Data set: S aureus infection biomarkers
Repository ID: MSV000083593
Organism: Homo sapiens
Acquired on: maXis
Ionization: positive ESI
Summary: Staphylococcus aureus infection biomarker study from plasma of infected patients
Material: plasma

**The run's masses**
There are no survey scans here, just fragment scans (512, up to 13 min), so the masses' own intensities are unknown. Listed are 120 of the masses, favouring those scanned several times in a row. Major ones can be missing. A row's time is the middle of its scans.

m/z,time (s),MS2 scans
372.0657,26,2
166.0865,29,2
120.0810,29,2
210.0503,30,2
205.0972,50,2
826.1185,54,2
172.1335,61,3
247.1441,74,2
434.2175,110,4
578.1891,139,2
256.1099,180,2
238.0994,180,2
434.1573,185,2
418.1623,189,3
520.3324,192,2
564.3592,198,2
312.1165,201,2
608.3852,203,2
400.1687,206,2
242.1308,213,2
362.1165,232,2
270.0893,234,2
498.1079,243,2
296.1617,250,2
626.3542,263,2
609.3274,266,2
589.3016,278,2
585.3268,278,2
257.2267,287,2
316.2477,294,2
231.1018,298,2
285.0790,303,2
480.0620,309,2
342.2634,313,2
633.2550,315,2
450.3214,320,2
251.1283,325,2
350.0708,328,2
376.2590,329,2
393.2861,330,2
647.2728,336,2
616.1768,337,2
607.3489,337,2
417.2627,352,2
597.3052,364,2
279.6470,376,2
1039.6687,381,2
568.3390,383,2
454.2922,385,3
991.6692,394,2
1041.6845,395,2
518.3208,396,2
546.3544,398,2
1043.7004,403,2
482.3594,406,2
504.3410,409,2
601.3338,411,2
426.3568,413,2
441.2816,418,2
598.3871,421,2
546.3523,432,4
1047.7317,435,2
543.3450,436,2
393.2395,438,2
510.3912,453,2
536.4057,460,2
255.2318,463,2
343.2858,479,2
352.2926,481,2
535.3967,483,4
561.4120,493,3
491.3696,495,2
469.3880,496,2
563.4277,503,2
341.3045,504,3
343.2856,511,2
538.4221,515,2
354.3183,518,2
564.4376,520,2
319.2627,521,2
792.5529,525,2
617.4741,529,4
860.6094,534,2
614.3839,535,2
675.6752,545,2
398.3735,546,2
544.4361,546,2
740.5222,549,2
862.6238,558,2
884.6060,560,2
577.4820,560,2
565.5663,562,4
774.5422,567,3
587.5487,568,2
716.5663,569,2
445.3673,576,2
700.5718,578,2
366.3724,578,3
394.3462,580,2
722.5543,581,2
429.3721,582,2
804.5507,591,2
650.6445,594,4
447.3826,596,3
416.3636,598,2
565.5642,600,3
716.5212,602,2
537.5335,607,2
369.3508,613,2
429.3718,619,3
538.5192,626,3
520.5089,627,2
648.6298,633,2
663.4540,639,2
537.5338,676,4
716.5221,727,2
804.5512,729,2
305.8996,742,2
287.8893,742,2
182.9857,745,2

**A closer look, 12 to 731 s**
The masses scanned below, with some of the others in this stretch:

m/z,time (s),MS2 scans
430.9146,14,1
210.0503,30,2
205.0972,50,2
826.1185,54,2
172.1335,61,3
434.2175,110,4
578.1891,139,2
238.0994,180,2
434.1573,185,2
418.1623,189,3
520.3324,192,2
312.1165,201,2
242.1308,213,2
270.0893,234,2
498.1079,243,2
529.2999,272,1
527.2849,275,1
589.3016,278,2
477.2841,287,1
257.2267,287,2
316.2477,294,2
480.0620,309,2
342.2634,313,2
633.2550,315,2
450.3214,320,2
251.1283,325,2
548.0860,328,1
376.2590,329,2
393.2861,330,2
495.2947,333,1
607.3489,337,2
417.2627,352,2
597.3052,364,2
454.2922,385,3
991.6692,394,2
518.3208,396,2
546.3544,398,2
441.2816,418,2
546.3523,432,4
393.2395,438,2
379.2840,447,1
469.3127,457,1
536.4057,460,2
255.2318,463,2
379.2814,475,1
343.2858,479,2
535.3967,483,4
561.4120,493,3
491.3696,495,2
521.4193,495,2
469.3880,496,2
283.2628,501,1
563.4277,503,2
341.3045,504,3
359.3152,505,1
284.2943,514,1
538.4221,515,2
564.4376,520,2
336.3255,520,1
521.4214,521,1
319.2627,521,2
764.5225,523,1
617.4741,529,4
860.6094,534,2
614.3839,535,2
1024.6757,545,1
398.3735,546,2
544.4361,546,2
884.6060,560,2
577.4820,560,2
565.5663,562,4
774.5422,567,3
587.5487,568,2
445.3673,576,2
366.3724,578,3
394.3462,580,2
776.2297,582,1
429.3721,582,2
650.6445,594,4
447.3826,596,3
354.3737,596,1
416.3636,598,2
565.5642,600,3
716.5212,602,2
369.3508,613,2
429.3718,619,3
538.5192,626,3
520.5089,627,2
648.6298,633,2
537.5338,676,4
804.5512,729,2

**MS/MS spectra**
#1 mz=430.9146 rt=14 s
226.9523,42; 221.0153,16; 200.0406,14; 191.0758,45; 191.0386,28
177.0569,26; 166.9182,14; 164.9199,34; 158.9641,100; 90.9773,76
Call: Reads as salt cluster ion.

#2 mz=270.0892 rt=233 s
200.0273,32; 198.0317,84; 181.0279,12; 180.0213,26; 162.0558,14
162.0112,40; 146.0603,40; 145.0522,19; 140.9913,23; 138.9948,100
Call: Tentative formulas, best first: C12H17NO4P+, score 0.39.

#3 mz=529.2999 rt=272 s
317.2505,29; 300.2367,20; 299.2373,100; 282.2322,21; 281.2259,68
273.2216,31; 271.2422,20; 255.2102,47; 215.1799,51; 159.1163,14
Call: C27H45O10+; most likely C27H44O10 as [M+H]+. No structure assigned.
Peak assignments: 299.2373 = C21H31O+; 281.2259 = C21H29+; 273.2216 = C19H29O+; 271.2422 = C20H31+; 255.2102 = C19H27+; 215.1799 = C16H23+; 159.1163 = C12H15+

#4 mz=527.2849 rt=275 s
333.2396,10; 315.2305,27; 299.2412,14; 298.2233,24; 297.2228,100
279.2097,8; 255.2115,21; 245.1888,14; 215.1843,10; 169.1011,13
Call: C27H43O10+; most likely C27H42O10 as [M+H]+. No structure assigned.
Peak assignments: 297.2228 = C21H29O+; 255.2115 = C19H27+; 169.1011 = C13H13+

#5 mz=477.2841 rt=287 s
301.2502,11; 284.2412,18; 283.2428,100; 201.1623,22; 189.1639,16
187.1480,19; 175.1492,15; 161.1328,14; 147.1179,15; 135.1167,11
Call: Tentative composition C27H41O7+. Class: Steroids and steroid derivatives.
Possible structures (probability): CC(OC1OC(C(=O)O)C(O)C(O)C1O)C1CCC2C3CC(O)C4CC(O)CCC4(C)C3CCC12C as [M+H-2H2O]+, p=0.06; CC(=O)C1CCC2C3CCC4CC(OC5OC(C(=O)O)C(O)C(O)C5O)CCC4(C)C3CCC12C as [M+H-H2O]+ (in silico), p=0.05; not listed, p=0.89
Peak assignments: 283.2428 = C21H31+; 189.1639 = C14H21+; 187.1480 = C14H19+; 175.1492 = C13H19+; 161.1328 = C12H17+; 147.1179 = C11H15+; 135.1167 = C10H15+

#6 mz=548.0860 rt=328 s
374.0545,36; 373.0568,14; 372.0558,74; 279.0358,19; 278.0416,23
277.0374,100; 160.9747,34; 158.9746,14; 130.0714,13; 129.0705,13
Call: Tentative composition C24H25Cl2NNaO8+. This ion alone may not settle the call.
Peak assignments: 372.0558 = C20H16Cl2NO2+; 279.0358 = C10H10NNaO7+•; 277.0374 = C10H16Cl2NaO3+; 129.0705 = C10H9+

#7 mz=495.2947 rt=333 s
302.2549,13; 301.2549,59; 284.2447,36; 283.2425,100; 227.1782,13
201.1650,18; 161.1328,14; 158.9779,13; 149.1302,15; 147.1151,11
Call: Tentative composition C27H43O8+. The call may need more than this one scan.

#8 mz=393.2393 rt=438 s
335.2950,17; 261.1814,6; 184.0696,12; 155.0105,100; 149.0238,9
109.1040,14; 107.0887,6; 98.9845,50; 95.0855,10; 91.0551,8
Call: Ion formula C19H38O6P+; adduct and structure open.
Peak assignments: 155.0105 = C3H8O5P+; 149.0238 = C8H5O3+; 98.9845 = H4O4P+; 95.0855 = C7H11+; 91.0551 = C7H7+

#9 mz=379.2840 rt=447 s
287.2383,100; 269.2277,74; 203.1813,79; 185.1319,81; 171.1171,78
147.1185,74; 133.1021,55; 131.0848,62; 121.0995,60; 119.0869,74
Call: Small ions: 171.1171 C13H15+, 133.1021 C10H13+.

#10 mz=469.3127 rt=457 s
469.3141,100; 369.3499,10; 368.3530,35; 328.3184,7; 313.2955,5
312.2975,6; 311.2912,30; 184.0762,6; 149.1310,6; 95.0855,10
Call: Small ions: 95.0855 C7H11+.

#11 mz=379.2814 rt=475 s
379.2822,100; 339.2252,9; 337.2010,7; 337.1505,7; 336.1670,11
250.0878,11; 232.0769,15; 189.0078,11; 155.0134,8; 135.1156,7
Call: Ion formula C21H40NaO4+; adduct and structure open. This ion alone may not settle the call.

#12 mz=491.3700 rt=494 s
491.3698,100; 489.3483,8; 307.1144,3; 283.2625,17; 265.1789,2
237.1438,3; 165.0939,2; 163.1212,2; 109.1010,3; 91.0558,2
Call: Small ions: 109.1010 C8H13+.

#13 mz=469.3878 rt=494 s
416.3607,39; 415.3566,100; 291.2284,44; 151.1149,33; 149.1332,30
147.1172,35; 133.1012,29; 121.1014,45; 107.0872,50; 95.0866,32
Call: Tentative composition C28H53O5+. A better scan would help confirm this.
Peak assignments: 415.3566 = C28H47O2+ (3 H2O lost); 149.1332 = C11H17+; 147.1172 = C11H15+; 133.1012 = C10H13+; 121.1014 = C9H13+; 95.0866 = C7H11+

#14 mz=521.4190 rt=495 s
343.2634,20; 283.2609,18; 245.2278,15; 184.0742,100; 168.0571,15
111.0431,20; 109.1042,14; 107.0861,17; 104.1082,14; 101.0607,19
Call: Small ions: 107.0861 C8H11+, 101.0607 C5H9O2+.

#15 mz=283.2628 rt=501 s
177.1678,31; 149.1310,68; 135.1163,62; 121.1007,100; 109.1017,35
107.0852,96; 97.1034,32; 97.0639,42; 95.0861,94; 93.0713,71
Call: Tentative composition C18H35O2+. A better scan would help confirm this.

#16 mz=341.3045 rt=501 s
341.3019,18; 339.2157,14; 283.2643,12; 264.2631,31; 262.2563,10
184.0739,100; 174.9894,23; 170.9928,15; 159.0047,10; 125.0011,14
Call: Unassigned.

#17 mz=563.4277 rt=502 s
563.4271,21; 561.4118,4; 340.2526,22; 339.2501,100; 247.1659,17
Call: Tentative composition C32H60NaO6+.
Peak assignments: 563.4271 = precursor; 339.2501 = C18H36NaO4+

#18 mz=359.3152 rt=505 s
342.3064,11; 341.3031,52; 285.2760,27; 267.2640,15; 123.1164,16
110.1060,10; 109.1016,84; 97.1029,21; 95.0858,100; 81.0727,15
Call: Probably MG 18:0, C21H42O4, as [M+H]+. A better scan would help confirm this.
Peak assignments: 123.1164 = C9H15+; 109.1016 = C8H13+; 95.0858 = C7H11+

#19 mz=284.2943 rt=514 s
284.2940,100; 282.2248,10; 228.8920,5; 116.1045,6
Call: Ion formula C18H38NO+; adduct and structure open.

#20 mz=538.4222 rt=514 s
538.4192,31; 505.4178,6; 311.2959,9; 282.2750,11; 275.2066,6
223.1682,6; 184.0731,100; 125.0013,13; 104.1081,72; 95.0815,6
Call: A weak lead: LPC O-20:0, C28H60NO6P, [M+H]+.
Peak assignments: 538.4192 = precursor; 311.2959 = C20H39O2+; 184.0731 = C5H15NO4P+; 104.1081 = C5H14NO+

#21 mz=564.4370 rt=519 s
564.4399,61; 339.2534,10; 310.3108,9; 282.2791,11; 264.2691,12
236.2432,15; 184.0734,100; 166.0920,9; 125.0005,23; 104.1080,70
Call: C30H63NO6P+; most likely C30H62NO6P as [M+H]+. No structure assigned. Class: Glycerophospholipids.
Peak assignments: 564.4399 = precursor; 310.3108 = C20H40NO+; 282.2791 = C18H36NO+; 264.2691 = C18H34N+; 184.0734 = C5H15NO4P+; 125.0005 = C2H6O4P+; 104.1080 = C5H14NO+

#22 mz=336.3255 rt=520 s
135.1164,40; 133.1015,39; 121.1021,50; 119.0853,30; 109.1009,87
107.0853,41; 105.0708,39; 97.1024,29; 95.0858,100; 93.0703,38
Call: A weak lead: FA 22:2 amide, C22H41NO, [M+H]+.
Peak assignments: 135.1164 = C10H15+; 133.1015 = C10H13+; 121.1021 = C9H13+; 119.0853 = C9H11+; 109.1009 = C8H13+; 107.0853 = C8H11+; 105.0708 = C8H9+; 95.0858 = C7H11+; 93.0703 = C7H9+

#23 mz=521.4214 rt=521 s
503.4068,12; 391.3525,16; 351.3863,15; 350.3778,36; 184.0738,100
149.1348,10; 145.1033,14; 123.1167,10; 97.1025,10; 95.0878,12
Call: Small ions: 123.1167 C9H15+.

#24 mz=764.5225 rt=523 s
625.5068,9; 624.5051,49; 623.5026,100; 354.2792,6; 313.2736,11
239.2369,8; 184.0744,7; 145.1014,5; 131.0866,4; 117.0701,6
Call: Ion formula C43H75NO8P+; adduct and structure open.

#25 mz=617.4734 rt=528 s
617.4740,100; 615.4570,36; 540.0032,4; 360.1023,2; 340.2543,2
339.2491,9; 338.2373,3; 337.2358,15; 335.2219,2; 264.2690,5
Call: Tentative composition C36H66NaO6+. A better scan would help confirm this.

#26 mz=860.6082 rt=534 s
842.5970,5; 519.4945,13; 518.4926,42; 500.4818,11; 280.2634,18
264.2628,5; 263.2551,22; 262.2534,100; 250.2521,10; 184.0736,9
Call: A weak lead: Hex2Cer 34:2;O2, C46H85NO13, [M+H]+.
Peak assignments: 842.5970 = C46H84NO12+ (H2O lost); 518.4926 = C34H64NO2+; 500.4818 = C34H62NO+; 280.2634 = C18H34NO+; 262.2534 = C18H32N+; 250.2521 = C17H32N+

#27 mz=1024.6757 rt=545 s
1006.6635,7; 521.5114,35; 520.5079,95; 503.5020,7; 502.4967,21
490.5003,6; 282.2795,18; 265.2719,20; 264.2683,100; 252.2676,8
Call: Ion formula C52H98NO18+; adduct and structure open. A better scan would help confirm this. Much of the strong signal is not assigned to this ion.

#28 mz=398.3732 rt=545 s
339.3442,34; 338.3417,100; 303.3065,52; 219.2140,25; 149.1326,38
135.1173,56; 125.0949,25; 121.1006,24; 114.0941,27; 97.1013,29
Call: Small ions: 149.1326 C11H17+, 135.1173 C10H15+, 121.1006 C9H13+, 97.1013 C7H13+. Tentative formulas, best first: C23H48N3O2+, score 0.21.

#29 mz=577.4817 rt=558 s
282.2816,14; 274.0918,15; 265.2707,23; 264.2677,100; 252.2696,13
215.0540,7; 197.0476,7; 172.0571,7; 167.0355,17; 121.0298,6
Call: Tentative composition C36H65O5+. A better scan would help confirm this. Much of the strong signal is not assigned to this ion.

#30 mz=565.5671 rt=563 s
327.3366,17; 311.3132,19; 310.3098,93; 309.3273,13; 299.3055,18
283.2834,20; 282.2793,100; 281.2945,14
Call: [M+H]+ of C36H72N2O2; probably N-[2-(hexadecanoylamino)ethyl]octadecanamide, CCCCCCCCCCCCCCCCCC(=O)NCCNC(=O)CCCCCCCCCCCCCCC or a near isomer. Class: Fatty Acyls.
Peak assignments: 327.3366 = C20H43N2O+; 310.3098 = C20H40NO+; 309.3273 = C20H41N2+; 299.3055 = C18H39N2O+; 282.2793 = C18H36NO+; 281.2945 = C18H37N2+

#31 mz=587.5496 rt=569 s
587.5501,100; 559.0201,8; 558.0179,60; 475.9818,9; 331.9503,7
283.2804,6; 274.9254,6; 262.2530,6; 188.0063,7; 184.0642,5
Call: Ion formula C36H72N2NaO2+; adduct and structure open. This ion alone may not settle the call.

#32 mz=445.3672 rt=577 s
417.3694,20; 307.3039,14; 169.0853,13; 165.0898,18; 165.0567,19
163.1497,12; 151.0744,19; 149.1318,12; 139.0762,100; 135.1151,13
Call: Small ions: 139.0762 C8H11O2+.

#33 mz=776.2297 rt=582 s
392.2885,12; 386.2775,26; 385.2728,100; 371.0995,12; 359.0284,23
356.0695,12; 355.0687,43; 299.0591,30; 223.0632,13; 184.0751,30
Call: Reads as siloxane background ion. A better scan would help confirm this.

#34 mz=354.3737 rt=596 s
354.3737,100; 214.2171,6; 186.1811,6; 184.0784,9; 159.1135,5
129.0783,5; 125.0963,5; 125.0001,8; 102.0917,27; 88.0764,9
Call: Tentative composition C23H48NO+.
Possible structures (probability): N-undecyldodecanamide, CCCCCCCCCCCNC(=O)CCCCCCCCCCC as [M+H]+, p=0.11; N-octadecylpentanamide, CCCCCCCCCCCCCCCCCCNC(=O)CCCC as [M+H]+, p=0.05; 4-methyl-4-octadecylmorpholin-4-ium, CCCCCCCCCCCCCCCCCC[N+]1(C)CCOCC1 as [M]+, p=0.04; not listed, p=0.80
Peak assignments: 354.3737 = precursor; 214.2171 = C13H28NO+; 125.0963 = C8H13O+; 102.0917 = C5H12NO+; 88.0764 = C4H10NO+

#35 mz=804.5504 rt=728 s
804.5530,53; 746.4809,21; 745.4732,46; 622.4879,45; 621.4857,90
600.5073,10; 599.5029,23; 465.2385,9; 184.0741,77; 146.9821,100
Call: A weak lead: PC 36:4, C44H80NO8P, [M+Na]+.
Peak assignments: 804.5530 = precursor; 146.9821 = C2H5NaO4P+

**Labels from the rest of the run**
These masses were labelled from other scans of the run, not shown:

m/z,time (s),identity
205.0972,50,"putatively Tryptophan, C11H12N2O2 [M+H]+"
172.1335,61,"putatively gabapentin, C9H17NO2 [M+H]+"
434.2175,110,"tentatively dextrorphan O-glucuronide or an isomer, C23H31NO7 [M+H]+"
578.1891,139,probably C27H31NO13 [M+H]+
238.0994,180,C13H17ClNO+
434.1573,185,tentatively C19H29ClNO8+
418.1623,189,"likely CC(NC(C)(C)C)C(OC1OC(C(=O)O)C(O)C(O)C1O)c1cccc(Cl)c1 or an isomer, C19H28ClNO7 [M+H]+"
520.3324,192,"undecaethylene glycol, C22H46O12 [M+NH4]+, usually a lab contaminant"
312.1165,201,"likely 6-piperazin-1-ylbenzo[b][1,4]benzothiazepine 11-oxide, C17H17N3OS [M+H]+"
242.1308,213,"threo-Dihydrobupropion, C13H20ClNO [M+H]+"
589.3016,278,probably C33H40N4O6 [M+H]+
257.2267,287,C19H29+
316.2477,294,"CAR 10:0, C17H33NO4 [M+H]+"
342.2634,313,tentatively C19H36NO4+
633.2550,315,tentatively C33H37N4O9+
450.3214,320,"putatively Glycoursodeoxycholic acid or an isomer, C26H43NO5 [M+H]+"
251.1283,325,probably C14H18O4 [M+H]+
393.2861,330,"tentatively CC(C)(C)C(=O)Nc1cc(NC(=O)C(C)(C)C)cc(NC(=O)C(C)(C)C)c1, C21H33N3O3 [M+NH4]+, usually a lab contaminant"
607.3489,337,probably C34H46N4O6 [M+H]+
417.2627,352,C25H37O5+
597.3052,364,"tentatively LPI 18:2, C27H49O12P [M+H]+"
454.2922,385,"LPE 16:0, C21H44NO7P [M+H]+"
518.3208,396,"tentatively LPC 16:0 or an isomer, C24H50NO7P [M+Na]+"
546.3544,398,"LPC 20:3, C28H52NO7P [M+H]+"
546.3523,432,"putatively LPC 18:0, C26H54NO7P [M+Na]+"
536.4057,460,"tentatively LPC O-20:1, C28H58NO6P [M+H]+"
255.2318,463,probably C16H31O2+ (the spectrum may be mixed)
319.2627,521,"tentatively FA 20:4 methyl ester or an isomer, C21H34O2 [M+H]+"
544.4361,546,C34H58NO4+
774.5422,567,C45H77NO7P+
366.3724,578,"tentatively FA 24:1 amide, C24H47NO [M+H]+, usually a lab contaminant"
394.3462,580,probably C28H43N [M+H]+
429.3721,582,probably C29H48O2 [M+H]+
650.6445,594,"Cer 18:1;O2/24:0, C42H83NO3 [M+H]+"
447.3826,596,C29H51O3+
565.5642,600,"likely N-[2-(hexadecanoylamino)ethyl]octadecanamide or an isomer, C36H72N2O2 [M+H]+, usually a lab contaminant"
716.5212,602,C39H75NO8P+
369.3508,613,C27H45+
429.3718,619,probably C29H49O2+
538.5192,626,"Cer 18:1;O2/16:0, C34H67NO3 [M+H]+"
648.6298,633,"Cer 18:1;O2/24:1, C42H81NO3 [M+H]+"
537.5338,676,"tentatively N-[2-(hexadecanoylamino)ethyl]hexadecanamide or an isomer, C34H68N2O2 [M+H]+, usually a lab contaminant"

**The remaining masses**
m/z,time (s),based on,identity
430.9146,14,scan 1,probably a salt cluster ion
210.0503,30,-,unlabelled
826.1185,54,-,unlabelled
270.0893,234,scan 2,unlabelled
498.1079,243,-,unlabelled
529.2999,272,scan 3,probably C27H44O10 [M+H]+
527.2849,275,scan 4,probably C27H42O10 [M+H]+
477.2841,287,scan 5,tentatively C27H41O7+
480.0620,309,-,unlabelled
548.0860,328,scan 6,tentatively C24H25Cl2NNaO8+
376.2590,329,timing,"probably [M+H]+ of the molecule that gives 393.2861 (C21H33N3O3), usually a lab contaminant"
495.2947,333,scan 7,tentatively C27H43O8+
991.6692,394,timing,probably [2M+H]+ of the molecule that gives 518.3208 (tentatively LPC 16:0 or an isomer)
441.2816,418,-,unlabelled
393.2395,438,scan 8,C19H38O6P+
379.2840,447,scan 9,unlabelled
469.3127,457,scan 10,unlabelled
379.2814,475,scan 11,probably C21H40NaO4+
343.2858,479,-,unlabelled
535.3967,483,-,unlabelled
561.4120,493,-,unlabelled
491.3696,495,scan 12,unlabelled
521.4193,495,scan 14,unlabelled
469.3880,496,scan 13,tentatively C28H53O5+
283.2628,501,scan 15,tentatively C18H35O2+
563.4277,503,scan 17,tentatively C32H60NaO6+
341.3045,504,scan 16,unlabelled
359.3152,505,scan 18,"likely MG 18:0, C21H42O4 [M+H]+"
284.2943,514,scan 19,probably C18H38NO+
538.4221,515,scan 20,"tentatively LPC O-20:0, C28H60NO6P [M+H]+"
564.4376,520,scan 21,probably C30H62NO6P [M+H]+
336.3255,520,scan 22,"tentatively FA 22:2 amide, C22H41NO [M+H]+, usually a lab contaminant"
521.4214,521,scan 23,unlabelled
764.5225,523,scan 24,probably C43H75NO8P+
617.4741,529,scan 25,tentatively C36H66NaO6+
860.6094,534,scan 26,"tentatively Hex2Cer 34:2;O2, C46H85NO13 [M+H]+"
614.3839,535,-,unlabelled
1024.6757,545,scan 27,probably C52H98NO18+ (the spectrum may be mixed)
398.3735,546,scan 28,unlabelled
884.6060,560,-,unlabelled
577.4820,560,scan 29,tentatively C36H65O5+ (the spectrum may be mixed)
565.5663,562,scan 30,"likely N-[2-(hexadecanoylamino)ethyl]octadecanamide or an isomer, C36H72N2O2 [M+H]+, usually a lab contaminant"
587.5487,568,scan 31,probably C36H72N2NaO2+
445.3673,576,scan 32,unlabelled
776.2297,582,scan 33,probably a siloxane background ion
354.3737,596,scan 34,tentatively C23H48NO+
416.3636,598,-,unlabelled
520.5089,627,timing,probably [M+H-H2O]+ of the molecule that gives 538.5192 (Cer 18:1;O2/16:0)
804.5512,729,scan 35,"tentatively PC 36:4, C44H80NO8P [M+Na]+"

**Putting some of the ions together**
- At 330 s, 2 masses probably come from one molecule, tentatively CC(C)(C)C(=O)Nc1cc(NC(=O)C(C)(C)C)cc(NC(=O)C(C)(C)C)c1 (C21H33N3O3), usually a lab contaminant: 393.2861 [M+NH4]+ and 376.2590 [M+H]+.
- At 396 s, 2 masses probably come from one molecule, tentatively LPC 16:0 or an isomer (C24H50NO7P): 518.3208 [M+Na]+ and 991.6692 [2M+H]+.
- At 626 s, 2 masses probably come from one molecule, Cer 18:1;O2/16:0 (C34H67NO3): 538.5192 [M+H]+ and 520.5089 [M+H-H2O]+.